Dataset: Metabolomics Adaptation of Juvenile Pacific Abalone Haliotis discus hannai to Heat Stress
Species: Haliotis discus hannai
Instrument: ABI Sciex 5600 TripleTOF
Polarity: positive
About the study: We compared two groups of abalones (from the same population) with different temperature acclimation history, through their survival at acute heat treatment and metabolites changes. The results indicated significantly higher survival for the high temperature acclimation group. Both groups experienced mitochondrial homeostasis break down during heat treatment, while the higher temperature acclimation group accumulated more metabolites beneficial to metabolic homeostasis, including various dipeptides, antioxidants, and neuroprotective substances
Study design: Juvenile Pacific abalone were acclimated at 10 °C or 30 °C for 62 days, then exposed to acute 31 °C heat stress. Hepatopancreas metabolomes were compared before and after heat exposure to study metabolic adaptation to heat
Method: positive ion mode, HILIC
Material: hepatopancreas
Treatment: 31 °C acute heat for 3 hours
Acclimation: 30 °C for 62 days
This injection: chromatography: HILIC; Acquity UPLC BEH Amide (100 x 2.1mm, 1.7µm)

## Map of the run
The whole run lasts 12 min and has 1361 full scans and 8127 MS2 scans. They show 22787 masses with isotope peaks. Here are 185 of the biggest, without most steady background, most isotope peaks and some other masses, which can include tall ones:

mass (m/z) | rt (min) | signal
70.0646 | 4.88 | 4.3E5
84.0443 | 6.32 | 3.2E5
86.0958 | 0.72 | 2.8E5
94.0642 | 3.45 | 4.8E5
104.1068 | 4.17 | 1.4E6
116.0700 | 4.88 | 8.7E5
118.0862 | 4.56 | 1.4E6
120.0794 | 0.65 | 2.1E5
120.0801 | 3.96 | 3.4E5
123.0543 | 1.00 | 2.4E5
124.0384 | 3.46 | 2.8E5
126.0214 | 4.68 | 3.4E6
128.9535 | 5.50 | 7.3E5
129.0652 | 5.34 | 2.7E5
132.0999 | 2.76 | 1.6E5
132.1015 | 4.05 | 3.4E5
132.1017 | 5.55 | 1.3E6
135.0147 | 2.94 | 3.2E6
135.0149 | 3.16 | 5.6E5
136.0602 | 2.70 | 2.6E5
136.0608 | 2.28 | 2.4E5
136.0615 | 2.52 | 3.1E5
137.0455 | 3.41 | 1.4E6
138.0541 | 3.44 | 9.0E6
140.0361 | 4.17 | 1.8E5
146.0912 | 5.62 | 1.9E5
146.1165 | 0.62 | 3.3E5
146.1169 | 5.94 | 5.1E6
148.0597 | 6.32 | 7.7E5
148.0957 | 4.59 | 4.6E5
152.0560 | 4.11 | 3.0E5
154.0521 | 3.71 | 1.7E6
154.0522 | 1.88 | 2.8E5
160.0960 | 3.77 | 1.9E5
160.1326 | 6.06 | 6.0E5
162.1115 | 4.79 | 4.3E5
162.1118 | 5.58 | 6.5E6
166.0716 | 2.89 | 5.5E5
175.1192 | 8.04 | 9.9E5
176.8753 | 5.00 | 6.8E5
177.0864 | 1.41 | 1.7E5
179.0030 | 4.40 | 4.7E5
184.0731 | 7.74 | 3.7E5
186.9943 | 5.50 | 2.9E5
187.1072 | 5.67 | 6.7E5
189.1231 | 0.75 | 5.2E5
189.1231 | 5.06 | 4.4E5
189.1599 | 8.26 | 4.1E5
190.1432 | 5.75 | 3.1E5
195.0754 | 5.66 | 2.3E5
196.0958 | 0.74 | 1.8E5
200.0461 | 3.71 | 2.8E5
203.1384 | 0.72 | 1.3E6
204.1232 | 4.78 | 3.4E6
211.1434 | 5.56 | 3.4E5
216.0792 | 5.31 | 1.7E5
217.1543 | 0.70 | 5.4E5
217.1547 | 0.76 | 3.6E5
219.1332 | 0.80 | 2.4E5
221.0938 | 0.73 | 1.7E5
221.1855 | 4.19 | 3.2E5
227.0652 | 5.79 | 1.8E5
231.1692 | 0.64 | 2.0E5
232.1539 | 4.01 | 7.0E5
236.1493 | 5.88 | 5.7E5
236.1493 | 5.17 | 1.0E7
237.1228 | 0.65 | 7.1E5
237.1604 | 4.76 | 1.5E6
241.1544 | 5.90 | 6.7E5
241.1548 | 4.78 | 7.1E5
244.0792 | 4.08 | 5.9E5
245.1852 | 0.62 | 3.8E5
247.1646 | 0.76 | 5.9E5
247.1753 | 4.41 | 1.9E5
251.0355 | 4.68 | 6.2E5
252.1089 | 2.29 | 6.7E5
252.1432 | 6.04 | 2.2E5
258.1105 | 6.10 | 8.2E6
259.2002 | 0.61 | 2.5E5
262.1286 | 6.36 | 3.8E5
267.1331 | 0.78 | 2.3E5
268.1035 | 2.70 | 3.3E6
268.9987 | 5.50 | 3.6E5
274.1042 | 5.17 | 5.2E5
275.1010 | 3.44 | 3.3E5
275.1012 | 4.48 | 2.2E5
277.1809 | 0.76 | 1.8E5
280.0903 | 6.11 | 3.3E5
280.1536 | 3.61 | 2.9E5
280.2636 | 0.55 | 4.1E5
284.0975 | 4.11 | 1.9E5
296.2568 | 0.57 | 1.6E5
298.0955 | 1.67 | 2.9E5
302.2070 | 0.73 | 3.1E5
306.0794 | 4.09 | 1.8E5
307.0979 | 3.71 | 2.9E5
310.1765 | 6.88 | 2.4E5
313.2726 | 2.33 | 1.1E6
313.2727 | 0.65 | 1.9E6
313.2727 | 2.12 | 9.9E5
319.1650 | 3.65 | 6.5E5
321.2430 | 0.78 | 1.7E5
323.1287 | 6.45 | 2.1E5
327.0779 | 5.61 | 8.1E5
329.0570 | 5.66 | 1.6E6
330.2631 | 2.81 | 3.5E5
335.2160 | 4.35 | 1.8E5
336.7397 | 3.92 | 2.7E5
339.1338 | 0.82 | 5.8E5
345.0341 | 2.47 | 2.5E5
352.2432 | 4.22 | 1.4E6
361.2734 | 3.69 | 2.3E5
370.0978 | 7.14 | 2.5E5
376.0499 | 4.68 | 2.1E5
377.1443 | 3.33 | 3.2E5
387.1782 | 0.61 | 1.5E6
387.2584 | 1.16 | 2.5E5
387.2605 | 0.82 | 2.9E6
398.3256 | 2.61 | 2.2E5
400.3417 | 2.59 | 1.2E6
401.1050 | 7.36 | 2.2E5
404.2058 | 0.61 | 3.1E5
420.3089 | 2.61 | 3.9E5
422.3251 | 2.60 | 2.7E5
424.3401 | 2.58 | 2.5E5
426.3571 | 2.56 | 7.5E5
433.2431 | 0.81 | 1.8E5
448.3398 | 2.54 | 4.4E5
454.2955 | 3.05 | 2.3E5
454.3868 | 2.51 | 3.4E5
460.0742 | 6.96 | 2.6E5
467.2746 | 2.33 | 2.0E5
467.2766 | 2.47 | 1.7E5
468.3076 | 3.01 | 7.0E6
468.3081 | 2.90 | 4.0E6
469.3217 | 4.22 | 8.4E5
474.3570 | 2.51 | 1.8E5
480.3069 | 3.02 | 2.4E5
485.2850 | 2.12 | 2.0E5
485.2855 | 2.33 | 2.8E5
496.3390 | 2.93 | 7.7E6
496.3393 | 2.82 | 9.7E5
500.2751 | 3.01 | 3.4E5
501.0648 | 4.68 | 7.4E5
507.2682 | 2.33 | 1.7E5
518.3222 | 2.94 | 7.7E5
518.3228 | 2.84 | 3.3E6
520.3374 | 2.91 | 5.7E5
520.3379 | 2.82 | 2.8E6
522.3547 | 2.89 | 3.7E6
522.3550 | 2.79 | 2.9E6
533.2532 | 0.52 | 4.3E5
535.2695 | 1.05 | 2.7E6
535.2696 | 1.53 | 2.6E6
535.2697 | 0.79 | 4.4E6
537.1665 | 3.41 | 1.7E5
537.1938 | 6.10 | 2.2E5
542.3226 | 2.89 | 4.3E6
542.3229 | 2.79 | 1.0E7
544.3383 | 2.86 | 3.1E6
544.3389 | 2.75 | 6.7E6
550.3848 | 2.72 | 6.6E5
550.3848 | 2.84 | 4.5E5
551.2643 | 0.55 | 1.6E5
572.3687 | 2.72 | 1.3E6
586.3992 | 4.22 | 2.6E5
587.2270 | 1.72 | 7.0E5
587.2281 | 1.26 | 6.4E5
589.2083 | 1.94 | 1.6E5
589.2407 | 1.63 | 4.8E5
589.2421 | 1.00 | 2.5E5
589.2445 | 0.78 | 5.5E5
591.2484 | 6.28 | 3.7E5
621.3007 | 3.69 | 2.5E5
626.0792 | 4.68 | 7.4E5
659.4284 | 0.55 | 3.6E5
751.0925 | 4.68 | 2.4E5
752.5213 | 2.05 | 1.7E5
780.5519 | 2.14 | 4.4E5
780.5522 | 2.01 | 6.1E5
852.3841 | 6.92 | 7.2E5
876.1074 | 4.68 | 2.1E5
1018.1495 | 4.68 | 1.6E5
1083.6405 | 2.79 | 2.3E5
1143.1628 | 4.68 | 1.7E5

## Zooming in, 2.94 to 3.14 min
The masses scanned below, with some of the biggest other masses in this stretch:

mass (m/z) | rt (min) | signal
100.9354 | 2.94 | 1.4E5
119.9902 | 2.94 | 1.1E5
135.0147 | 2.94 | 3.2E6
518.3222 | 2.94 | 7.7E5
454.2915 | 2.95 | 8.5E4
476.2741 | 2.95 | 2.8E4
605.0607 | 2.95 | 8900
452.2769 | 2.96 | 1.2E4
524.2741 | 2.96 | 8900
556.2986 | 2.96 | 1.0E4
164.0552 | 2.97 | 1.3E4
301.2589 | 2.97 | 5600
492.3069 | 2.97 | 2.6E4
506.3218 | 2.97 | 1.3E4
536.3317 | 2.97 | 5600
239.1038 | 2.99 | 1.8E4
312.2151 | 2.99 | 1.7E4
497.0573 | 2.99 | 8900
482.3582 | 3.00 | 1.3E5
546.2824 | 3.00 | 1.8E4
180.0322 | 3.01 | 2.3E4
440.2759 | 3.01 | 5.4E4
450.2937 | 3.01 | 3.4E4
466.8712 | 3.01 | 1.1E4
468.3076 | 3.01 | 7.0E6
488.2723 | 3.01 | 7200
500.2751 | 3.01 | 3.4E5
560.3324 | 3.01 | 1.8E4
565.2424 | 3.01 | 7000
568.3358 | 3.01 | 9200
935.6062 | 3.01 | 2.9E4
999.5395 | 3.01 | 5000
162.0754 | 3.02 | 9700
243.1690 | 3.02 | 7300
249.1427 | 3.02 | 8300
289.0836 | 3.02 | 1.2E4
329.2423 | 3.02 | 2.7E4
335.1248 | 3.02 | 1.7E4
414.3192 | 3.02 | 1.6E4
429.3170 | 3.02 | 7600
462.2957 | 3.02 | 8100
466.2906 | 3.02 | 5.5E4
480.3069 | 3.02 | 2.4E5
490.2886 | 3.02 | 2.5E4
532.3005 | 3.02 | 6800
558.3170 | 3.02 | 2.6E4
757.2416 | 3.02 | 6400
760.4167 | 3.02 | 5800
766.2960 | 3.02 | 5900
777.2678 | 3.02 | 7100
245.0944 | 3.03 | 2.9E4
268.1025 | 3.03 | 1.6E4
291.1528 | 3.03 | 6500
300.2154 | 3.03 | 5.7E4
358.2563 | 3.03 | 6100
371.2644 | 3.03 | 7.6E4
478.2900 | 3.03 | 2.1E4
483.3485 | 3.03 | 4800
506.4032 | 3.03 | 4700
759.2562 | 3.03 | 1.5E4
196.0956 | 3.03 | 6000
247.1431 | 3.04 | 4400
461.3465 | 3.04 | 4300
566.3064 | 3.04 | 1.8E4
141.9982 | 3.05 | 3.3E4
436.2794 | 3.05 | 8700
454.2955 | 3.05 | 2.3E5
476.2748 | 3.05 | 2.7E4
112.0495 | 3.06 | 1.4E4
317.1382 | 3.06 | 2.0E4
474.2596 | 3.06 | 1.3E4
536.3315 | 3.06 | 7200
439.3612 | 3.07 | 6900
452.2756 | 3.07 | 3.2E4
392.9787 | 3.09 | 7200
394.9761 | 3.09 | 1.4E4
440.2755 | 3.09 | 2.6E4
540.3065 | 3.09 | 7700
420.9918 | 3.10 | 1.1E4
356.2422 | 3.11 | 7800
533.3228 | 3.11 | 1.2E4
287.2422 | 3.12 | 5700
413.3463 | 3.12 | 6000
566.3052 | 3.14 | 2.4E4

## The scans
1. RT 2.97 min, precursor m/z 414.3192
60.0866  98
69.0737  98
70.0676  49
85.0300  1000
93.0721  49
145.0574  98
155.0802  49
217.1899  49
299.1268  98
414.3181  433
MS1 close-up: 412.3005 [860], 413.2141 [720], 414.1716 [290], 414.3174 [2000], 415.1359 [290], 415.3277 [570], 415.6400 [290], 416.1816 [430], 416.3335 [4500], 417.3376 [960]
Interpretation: Best ion formula, uncertain: C23H44NO5+. Confidence 0.57. Class: Fatty Acyls.
Peak formulas, by exact mass:
  85.0300 C4H5O2+
  93.0721 C7H9+

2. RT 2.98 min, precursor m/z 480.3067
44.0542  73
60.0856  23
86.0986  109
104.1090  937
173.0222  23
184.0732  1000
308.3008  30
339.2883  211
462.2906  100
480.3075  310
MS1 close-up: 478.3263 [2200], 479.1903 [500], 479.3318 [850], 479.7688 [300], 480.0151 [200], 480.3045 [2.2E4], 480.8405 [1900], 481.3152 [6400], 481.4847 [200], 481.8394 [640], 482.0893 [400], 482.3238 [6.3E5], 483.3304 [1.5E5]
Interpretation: The ion is C23H47NO7P+. Confidence 0.92. Class: Glycerophospholipids. A better scan would help confirm this.
Peak formulas, by exact mass:
  86.0986 C5H12N+
  104.1090 C5H14NO+
  184.0732 C5H15NO4P+
  480.3075 C23H47NO7P+ precursor

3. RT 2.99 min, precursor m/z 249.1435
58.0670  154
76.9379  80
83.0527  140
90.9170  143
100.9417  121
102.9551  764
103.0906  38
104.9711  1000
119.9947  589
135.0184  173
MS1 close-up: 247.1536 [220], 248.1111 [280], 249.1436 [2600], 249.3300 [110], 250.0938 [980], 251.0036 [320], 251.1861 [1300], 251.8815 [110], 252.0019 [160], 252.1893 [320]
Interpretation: By mass alone: 58.0670 C3H8N+. Tentative formulas, best first: C11H25N2S2+ 0.29.

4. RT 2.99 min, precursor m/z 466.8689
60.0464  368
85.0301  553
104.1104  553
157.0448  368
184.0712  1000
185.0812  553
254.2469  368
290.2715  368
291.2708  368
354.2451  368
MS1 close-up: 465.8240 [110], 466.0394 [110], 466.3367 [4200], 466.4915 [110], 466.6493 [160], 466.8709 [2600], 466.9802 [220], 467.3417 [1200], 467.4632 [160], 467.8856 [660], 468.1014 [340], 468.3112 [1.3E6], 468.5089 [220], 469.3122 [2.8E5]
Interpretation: By mass alone: 85.0301 C4H5O2+, 60.0464 C2H6NO+.

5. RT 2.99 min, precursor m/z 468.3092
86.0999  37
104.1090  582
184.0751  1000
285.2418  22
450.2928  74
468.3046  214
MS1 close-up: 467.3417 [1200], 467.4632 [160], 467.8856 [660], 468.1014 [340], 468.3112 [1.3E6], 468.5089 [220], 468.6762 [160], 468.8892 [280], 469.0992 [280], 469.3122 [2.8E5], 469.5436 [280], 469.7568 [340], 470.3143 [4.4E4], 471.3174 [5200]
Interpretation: Lipid: LPC 14:0 (C22H46NO7P, [M+H]+). The spectrum gives chain length, not branching or attachment site.
Peak formulas, by exact mass:
  104.1090 C5H14NO+
  184.0751 C5H15NO4P+

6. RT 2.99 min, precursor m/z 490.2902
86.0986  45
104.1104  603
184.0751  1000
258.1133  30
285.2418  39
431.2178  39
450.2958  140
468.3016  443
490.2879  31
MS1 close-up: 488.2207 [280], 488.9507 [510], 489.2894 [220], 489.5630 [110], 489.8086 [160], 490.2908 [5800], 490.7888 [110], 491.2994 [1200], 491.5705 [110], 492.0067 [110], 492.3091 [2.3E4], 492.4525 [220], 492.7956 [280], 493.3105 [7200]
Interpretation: Appears at about the same time as scan 5, and the two masses fit one molecule, C22H46NO7P, as [M+H]+ there and [M+Na]+ here. That would make the ion C22H46NNaO7P+.
Peak formulas, by exact mass:
  86.0986 C5H12N+

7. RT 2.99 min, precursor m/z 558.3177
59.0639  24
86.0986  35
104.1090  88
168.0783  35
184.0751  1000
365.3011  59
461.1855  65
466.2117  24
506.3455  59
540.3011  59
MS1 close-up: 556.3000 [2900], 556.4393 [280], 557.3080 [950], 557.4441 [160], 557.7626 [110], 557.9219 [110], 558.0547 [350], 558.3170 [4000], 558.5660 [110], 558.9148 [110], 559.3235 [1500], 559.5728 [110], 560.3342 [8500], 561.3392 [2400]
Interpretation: Best ion formula, uncertain: C26H50NNaO8P+. Another ion of the same compound would help confirm this. Confidence 0.78.
Peak formulas, by exact mass:
  104.1090 C5H14NO+

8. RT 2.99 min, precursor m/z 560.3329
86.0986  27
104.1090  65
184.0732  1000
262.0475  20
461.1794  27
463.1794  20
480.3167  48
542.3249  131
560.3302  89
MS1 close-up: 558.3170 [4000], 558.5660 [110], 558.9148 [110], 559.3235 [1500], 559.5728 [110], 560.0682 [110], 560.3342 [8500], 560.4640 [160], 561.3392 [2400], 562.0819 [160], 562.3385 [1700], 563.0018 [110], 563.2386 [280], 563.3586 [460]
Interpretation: Ion C28H51NO8P+, likely [M+H]+ of C28H50NO8P; structure open. Confidence 0.97. Class: Glycerophospholipids.
Peak formulas, by exact mass:
  104.1090 C5H14NO+
  184.0732 C5H15NO4P+
  480.3167 C23H47NO7P+
  542.3249 C28H49NO7P+

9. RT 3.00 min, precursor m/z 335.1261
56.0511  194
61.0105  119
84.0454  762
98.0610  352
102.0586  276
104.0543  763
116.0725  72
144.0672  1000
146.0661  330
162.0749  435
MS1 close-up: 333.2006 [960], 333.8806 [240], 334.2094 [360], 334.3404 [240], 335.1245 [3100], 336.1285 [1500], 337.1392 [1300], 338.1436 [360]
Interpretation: By mass alone: 116.0725 C5H10NO2+, 84.0454 C4H6NO+, 56.0511 C3H6N+. Commonly read as 84.0454 (glutamate or glutamine fragment), though other structures fit.

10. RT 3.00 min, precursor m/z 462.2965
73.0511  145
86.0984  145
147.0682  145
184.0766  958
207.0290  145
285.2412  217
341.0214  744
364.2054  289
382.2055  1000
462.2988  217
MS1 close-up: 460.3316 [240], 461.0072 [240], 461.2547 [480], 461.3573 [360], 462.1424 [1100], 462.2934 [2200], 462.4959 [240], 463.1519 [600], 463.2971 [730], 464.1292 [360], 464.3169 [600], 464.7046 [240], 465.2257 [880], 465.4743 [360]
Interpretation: The ion is C23H45NO6P+. Another ion of the same compound would help confirm this.

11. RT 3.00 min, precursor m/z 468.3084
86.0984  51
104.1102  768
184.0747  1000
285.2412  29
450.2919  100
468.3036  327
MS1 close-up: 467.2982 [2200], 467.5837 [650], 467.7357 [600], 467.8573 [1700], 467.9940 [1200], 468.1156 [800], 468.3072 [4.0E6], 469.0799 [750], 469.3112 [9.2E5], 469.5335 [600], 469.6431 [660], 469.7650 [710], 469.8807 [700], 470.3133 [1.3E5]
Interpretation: Lipid LPC 14:0 (C22H47NO7P, [M]+), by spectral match. Class: lysophosphatidylcholine.
Peak formulas, by exact mass:
  86.0984 C5H12N+
  184.0747 C5H15NO4P+

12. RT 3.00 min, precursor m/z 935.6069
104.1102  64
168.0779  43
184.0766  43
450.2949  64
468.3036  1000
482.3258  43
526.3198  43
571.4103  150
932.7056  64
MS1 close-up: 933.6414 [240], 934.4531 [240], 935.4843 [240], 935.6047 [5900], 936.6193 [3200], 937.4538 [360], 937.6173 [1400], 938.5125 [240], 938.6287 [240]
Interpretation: Appears at about the same time as scan 5, and together they fit one molecule, C22H46NO7P, as [M+H]+ there and [2M+H]+ here. Likely the lipid LPC 14:0 (C22H46NO7P, [2M+H]+). Another ion of the same compound would help confirm this. Confidence 0.75.
Peak formulas, by exact mass:
  526.3198 C24H49NO9P+

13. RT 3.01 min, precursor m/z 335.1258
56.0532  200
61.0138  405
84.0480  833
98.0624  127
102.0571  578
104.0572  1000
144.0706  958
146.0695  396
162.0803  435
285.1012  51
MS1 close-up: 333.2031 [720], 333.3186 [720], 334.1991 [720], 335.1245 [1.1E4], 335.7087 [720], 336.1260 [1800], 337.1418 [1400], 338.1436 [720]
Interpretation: By mass alone: 102.0571 C4H8NO2+, 98.0624 C5H8NO+.

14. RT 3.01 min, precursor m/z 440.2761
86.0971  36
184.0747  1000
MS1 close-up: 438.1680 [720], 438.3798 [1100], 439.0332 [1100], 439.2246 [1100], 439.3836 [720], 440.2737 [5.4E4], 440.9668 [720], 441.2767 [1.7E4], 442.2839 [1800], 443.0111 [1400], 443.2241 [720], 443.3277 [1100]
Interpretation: The ion is C20H43NO7P+. Confidence 0.99. Class: Glycerophospholipids. May be an in-source fragment.
Peak formulas, by exact mass:
  184.0747 C5H15NO4P+

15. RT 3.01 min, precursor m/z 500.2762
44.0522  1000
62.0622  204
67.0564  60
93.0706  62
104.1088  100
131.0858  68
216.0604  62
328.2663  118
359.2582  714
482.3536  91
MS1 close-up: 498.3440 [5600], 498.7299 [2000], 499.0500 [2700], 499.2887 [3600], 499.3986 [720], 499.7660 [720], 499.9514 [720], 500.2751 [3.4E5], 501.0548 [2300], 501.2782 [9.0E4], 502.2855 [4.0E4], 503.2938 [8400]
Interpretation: Fragments are those of a lysophosphatidylethanolamine. Mass fits LPE 20:5, C25H42NO7P, as [M+H]+.
Peak formulas, by exact mass:
  93.0706 C7H9+
  131.0858 C10H11+
  328.2663 C22H34NO+
  359.2582 C23H35O3+

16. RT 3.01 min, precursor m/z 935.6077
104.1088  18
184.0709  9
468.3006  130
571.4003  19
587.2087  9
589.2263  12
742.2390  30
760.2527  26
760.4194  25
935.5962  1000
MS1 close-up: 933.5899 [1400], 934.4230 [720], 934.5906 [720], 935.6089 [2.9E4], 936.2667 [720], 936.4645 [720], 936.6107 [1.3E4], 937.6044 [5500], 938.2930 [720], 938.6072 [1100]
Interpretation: Comes out with scan 5, and the two masses fit one molecule, C22H46NO7P, as [M+H]+ there and [2M+H]+ here. Likely the lipid LPC 14:0 (C22H46NO7P, [2M+H]+). Another ion of the same compound would help confirm this. Confidence 0.77.
Peak formulas, by exact mass:
  104.1088 C5H14NO+

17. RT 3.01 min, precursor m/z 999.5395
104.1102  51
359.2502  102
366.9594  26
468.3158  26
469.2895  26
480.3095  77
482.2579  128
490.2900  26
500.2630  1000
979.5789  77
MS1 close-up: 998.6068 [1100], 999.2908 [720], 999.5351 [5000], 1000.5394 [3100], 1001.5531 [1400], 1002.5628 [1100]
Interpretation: Ion C50H85N2O14P2+, likely [2M+H]+ of C25H42NO7P; structure open. Another ion of the same compound would help confirm this. Confidence 0.71.

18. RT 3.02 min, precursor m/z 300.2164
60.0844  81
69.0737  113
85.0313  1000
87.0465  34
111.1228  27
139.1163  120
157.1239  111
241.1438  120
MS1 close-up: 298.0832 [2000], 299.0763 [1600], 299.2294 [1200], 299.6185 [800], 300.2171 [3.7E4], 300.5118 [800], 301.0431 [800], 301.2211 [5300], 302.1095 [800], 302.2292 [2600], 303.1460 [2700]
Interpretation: Best ion formula, uncertain: C16H30NO4+. The call may need more than this one scan. Much of the strong signal is not assigned to this ion.

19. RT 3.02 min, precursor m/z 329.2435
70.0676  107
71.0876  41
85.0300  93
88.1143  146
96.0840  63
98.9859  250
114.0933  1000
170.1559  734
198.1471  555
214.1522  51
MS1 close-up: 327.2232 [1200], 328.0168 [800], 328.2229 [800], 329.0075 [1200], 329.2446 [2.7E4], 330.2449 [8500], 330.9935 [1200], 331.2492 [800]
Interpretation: Ion C17H33N2O4+, likely [M+H]+ of C17H32N2O4; structure open. Confidence 0.95. Class: Fatty Acyls.
Ranked candidates for C17H32N2O4 [M+H]+:
  0.21 CCCCCNC(=O)CCCCC(=O)NCCCCCC(=O)O (in silico)
  0.79 other
Peak formulas, by exact mass:
  71.0876 C5H11+
  85.0300 C4H5O2+
  88.1143 C5H14N+
  114.0933 C6H12NO+
  170.1559 C10H20NO+

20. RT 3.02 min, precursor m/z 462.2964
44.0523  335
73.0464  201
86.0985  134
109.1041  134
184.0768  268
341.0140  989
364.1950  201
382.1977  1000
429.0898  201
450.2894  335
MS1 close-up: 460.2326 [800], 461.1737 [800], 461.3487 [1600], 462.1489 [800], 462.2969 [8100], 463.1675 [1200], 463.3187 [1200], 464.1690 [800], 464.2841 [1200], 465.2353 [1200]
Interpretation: The ion is C23H45NO6P+. Another ion of the same compound would help confirm this. Much of the strong signal is not assigned to this ion.

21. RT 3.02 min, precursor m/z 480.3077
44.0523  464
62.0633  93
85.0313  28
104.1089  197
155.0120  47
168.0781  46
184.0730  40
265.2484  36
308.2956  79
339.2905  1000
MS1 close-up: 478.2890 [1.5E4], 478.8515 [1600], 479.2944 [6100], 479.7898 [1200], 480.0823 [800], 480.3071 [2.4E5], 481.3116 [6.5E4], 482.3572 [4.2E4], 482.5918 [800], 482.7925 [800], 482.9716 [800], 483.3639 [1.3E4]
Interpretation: [M+H]+ of LPE 18:1, C23H46NO7P (rule-based lipid annotation).
Peak formulas, by exact mass:
  155.0120 C3H8O5P+
  168.0781 C5H15NO3P+
  308.2956 C20H38NO+
  339.2905 C21H39O3+

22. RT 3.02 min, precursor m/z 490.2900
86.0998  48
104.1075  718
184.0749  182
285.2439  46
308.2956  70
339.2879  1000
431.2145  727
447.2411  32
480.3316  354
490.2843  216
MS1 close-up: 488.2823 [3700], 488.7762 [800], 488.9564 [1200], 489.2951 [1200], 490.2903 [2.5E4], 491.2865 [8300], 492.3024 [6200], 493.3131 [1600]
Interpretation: Comes out with scan 5, and the two masses fit one molecule, C22H46NO7P, as [M+H]+ there and [M+Na]+ here. Tentatively the lipid LPC 14:0 (C22H46NO7P, [M+Na]+). Confidence 0.58.
Peak formulas, by exact mass:
  104.1075 C5H14NO+
  285.2439 C17H33O3+
  339.2879 C19H40NaO3+

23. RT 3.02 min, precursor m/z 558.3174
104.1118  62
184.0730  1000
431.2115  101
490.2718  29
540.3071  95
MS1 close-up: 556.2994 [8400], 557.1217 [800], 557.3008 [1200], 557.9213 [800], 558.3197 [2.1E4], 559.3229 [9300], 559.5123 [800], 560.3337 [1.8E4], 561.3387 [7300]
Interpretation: Tentatively the lipid LPC 20:5;O (C28H48NO8P, [M+H]+). Confidence 0.65.

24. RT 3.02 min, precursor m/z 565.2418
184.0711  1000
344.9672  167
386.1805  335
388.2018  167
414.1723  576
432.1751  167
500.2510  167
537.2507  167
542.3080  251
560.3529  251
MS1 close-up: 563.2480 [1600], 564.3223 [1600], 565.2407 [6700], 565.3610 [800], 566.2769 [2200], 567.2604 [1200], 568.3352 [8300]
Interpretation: Losses from the precursor: CO to 537.2507.

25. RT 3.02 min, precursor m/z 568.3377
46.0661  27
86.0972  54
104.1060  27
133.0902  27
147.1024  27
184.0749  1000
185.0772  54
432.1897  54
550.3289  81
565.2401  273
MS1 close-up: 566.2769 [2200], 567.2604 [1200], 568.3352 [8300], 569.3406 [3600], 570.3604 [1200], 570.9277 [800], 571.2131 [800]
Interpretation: Tentatively the lipid LPC 22:6 (C30H50NO7P, [M+H]+). Confidence 0.58.
Peak formulas, by exact mass:
  86.0972 C5H12N+
  184.0749 C5H15NO4P+
  550.3289 C30H49NO6P+

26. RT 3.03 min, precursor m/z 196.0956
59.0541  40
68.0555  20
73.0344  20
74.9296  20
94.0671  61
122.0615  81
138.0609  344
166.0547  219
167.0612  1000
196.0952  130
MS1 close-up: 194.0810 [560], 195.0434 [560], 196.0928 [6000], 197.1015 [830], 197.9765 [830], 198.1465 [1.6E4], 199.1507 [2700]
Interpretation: Best ion formula, uncertain: C10H14NO3+. The call may need more than this one scan. Much of the strong signal is not assigned to this ion.

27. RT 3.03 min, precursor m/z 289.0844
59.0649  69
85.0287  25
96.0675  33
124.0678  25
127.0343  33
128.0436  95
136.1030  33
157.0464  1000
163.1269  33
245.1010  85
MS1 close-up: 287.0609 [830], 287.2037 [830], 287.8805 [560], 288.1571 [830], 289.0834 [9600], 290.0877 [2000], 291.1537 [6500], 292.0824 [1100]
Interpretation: Best ion formula, uncertain: C11H17N2O5S+. Much of the strong signal is not assigned to this ion.

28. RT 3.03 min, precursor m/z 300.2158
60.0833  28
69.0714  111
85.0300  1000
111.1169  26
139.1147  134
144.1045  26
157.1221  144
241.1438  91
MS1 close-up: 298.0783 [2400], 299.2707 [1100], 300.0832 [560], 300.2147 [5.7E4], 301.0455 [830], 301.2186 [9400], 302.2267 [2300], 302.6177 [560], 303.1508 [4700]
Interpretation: CAR 9:1, C16H29NO4, [M+H]+; acylcarnitine by its class-specific fragments. The chain is known only by its carbons and double bonds.
Peak formulas, by exact mass:
  69.0714 C5H9+
  85.0300 C4H5O2+
  157.1221 C9H17O2+
  241.1438 C13H21O4+

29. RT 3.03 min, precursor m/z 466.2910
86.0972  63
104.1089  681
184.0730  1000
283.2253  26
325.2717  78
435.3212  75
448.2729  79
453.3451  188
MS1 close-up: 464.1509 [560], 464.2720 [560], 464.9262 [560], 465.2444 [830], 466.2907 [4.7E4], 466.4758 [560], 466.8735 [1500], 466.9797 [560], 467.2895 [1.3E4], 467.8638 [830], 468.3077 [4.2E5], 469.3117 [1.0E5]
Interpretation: The ion is C22H45NO7P+. Confidence 1.00. Class: Glycerophospholipids.
Peak formulas, by exact mass:
  86.0972 C5H12N+
  104.1089 C5H14NO+

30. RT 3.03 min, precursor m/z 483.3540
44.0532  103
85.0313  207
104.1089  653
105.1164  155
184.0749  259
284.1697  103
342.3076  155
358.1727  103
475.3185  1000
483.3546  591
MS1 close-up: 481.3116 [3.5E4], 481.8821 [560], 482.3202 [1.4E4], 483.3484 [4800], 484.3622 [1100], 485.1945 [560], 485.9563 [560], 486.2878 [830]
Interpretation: By mass alone: 104.1089 C5H14NO+. Commonly read as 104.1089 (choline), though other structures fit.

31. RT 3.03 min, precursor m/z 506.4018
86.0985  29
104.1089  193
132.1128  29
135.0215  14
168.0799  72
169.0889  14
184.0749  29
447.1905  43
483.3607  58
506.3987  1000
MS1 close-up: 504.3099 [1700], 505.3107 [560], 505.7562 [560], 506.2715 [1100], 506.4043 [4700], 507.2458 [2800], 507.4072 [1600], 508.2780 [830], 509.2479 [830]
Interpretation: By mass alone: 132.1128 C5H14N3O+, 104.1089 C5H14NO+, 86.0985 C5H12N+. Commonly read as 104.1089 (choline), though other structures fit.

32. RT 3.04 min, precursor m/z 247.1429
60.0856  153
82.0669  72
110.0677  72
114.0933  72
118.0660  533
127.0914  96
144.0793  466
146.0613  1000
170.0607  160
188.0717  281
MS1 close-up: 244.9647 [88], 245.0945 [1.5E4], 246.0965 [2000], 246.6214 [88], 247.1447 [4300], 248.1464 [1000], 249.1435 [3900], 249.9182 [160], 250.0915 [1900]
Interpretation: The ion is C14H19N2O2+. Confidence 1.00. Class: Carboxylic acids and derivatives. May be an in-source fragment.
Peak formulas, by exact mass:
  82.0669 C5H8N+
  114.0933 C6H12NO+
  118.0660 C8H8N+
  146.0613 C9H8NO+
  170.0607 C11H8NO+
  188.0717 C11H10NO2+

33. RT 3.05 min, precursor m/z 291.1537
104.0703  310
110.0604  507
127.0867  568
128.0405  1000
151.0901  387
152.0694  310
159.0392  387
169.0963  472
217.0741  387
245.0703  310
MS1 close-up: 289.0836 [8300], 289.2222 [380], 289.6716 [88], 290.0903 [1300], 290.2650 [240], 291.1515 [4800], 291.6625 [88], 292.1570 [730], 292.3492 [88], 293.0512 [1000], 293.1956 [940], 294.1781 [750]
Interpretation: By mass alone: 104.0703 C4H10NO2+.

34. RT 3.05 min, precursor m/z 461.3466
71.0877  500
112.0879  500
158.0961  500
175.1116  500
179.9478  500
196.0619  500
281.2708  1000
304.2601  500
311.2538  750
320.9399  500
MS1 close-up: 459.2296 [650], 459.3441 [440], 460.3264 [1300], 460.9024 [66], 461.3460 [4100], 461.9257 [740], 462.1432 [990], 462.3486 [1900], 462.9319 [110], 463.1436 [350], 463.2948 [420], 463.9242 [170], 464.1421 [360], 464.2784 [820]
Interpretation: By mass alone: 71.0877 C5H11+.

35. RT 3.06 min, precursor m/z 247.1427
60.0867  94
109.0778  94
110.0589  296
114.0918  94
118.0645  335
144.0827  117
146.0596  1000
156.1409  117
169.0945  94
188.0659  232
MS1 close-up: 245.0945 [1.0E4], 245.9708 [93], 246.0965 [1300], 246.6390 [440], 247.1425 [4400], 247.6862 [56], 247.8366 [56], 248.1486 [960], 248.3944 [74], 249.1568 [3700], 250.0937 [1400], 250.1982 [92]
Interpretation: The ion is C12H24O3P+. May be an in-source fragment. Much of the strong signal is not assigned to this ion.

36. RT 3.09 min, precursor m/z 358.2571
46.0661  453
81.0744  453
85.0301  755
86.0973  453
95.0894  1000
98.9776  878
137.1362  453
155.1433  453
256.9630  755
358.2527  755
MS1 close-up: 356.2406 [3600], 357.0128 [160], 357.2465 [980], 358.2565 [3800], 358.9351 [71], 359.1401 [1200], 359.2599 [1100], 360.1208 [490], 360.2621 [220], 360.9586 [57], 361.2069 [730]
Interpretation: By mass alone: 86.0973 C5H12N+, 85.0301 C4H5O2+, 46.0661 C2H8N+. Commonly read as 86.0973 (leucine or isoleucine immonium), though other structures fit.

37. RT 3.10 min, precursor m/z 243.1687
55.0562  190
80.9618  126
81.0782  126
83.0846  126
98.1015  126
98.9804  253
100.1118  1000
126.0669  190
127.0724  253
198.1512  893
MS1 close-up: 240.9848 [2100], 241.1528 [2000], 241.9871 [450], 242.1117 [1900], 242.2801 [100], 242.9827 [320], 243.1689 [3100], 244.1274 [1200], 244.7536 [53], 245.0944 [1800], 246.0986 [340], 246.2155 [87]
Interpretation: Best ion formula, uncertain: C12H23N2O3+. The call may need more than this one scan. Confidence 0.69.
Peak formulas, by exact mass:
  55.0562 C4H7+
  83.0846 C6H11+
  100.1118 C6H14N+
  198.1512 C11H20NO2+

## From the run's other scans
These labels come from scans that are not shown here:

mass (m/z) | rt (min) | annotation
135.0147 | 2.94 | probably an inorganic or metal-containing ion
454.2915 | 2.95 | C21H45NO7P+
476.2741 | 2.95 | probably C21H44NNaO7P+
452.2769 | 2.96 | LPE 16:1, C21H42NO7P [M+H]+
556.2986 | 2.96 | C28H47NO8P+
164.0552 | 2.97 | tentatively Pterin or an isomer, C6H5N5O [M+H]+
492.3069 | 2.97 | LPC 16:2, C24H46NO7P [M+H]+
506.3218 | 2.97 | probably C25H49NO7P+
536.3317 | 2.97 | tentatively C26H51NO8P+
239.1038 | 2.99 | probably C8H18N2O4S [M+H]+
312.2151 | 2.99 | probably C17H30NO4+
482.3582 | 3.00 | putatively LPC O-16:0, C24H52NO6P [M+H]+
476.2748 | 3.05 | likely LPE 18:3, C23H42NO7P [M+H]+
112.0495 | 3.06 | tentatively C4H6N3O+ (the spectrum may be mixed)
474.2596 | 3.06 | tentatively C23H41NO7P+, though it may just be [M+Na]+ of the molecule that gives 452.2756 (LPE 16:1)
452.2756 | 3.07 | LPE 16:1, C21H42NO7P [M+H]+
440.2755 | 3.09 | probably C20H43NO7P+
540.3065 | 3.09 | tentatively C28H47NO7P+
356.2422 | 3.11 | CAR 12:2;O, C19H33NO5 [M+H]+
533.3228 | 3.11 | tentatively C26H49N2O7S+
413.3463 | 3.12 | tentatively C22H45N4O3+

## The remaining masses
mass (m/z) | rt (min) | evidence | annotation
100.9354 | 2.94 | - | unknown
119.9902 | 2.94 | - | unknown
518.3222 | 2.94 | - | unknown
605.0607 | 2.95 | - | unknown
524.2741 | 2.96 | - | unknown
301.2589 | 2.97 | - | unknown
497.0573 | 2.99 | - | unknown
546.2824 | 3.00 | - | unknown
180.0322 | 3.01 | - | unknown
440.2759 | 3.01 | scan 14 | C20H43NO7P+
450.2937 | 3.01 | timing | probably [M+H-H2O]+ of the molecule that gives 468.3076 (LPC 14:0)
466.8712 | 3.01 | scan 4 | unknown
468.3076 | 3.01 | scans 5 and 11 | LPC 14:0, C22H46NO7P [M+H]+
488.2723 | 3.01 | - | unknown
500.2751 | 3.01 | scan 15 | LPE 20:5, C25H42NO7P [M+H]+
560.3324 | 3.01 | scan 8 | probably C28H50NO8P [M+H]+
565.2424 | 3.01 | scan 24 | unknown
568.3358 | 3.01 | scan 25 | tentatively LPC 22:6, C30H50NO7P [M+H]+
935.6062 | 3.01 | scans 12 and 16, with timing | probably [2M+H]+ of the molecule that gives 468.3076 (LPC 14:0)
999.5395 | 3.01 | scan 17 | probably C25H42NO7P [2M+H]+
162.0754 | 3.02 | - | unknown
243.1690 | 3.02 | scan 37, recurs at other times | tentatively C12H23N2O3+ (perhaps background, or a peak's tail)
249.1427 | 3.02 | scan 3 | unknown
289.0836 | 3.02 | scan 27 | tentatively C11H17N2O5S+ (the spectrum may be mixed)
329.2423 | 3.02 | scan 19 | probably C17H32N2O4 [M+H]+
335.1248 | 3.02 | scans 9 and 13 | unknown
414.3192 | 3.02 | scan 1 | tentatively C23H44NO5+
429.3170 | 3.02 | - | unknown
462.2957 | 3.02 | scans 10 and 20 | probably C23H45NO6P+
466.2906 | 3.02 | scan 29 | C22H45NO7P+
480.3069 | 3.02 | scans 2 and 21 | LPE 18:1, C23H46NO7P [M+H]+
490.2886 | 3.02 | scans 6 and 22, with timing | probably [M+Na]+ of the molecule that gives 468.3076 (LPC 14:0)
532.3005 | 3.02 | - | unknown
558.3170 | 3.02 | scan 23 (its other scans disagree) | tentatively LPC 20:5;O, C28H48NO8P [M+H]+
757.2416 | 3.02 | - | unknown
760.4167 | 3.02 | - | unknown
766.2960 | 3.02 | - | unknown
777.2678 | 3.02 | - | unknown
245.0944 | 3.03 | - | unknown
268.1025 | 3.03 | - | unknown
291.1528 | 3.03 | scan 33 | unknown
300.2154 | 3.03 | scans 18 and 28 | CAR 9:1, C16H29NO4 [M+H]+
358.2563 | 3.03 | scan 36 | unknown
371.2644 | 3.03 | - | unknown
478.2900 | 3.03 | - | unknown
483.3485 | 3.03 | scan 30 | unknown
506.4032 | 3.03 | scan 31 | unknown
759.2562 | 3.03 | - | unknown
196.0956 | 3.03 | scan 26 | tentatively C10H14NO3+ (the spectrum may be mixed)
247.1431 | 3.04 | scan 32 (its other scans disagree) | C14H19N2O2+
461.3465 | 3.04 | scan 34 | unknown
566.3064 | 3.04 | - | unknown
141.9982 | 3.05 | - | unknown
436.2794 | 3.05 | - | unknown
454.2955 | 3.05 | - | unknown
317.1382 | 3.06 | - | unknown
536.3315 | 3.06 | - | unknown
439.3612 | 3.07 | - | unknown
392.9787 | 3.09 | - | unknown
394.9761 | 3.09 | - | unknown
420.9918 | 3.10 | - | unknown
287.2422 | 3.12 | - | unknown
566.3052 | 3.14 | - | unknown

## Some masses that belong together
- At 3.01 min, 4 masses probably come from one molecule, LPC 14:0 (C22H46NO7P): 468.3076 [M+H]+, 490.2886 [M+Na]+, 450.2937 [M+H-H2O]+ and 935.6062 [2M+H]+.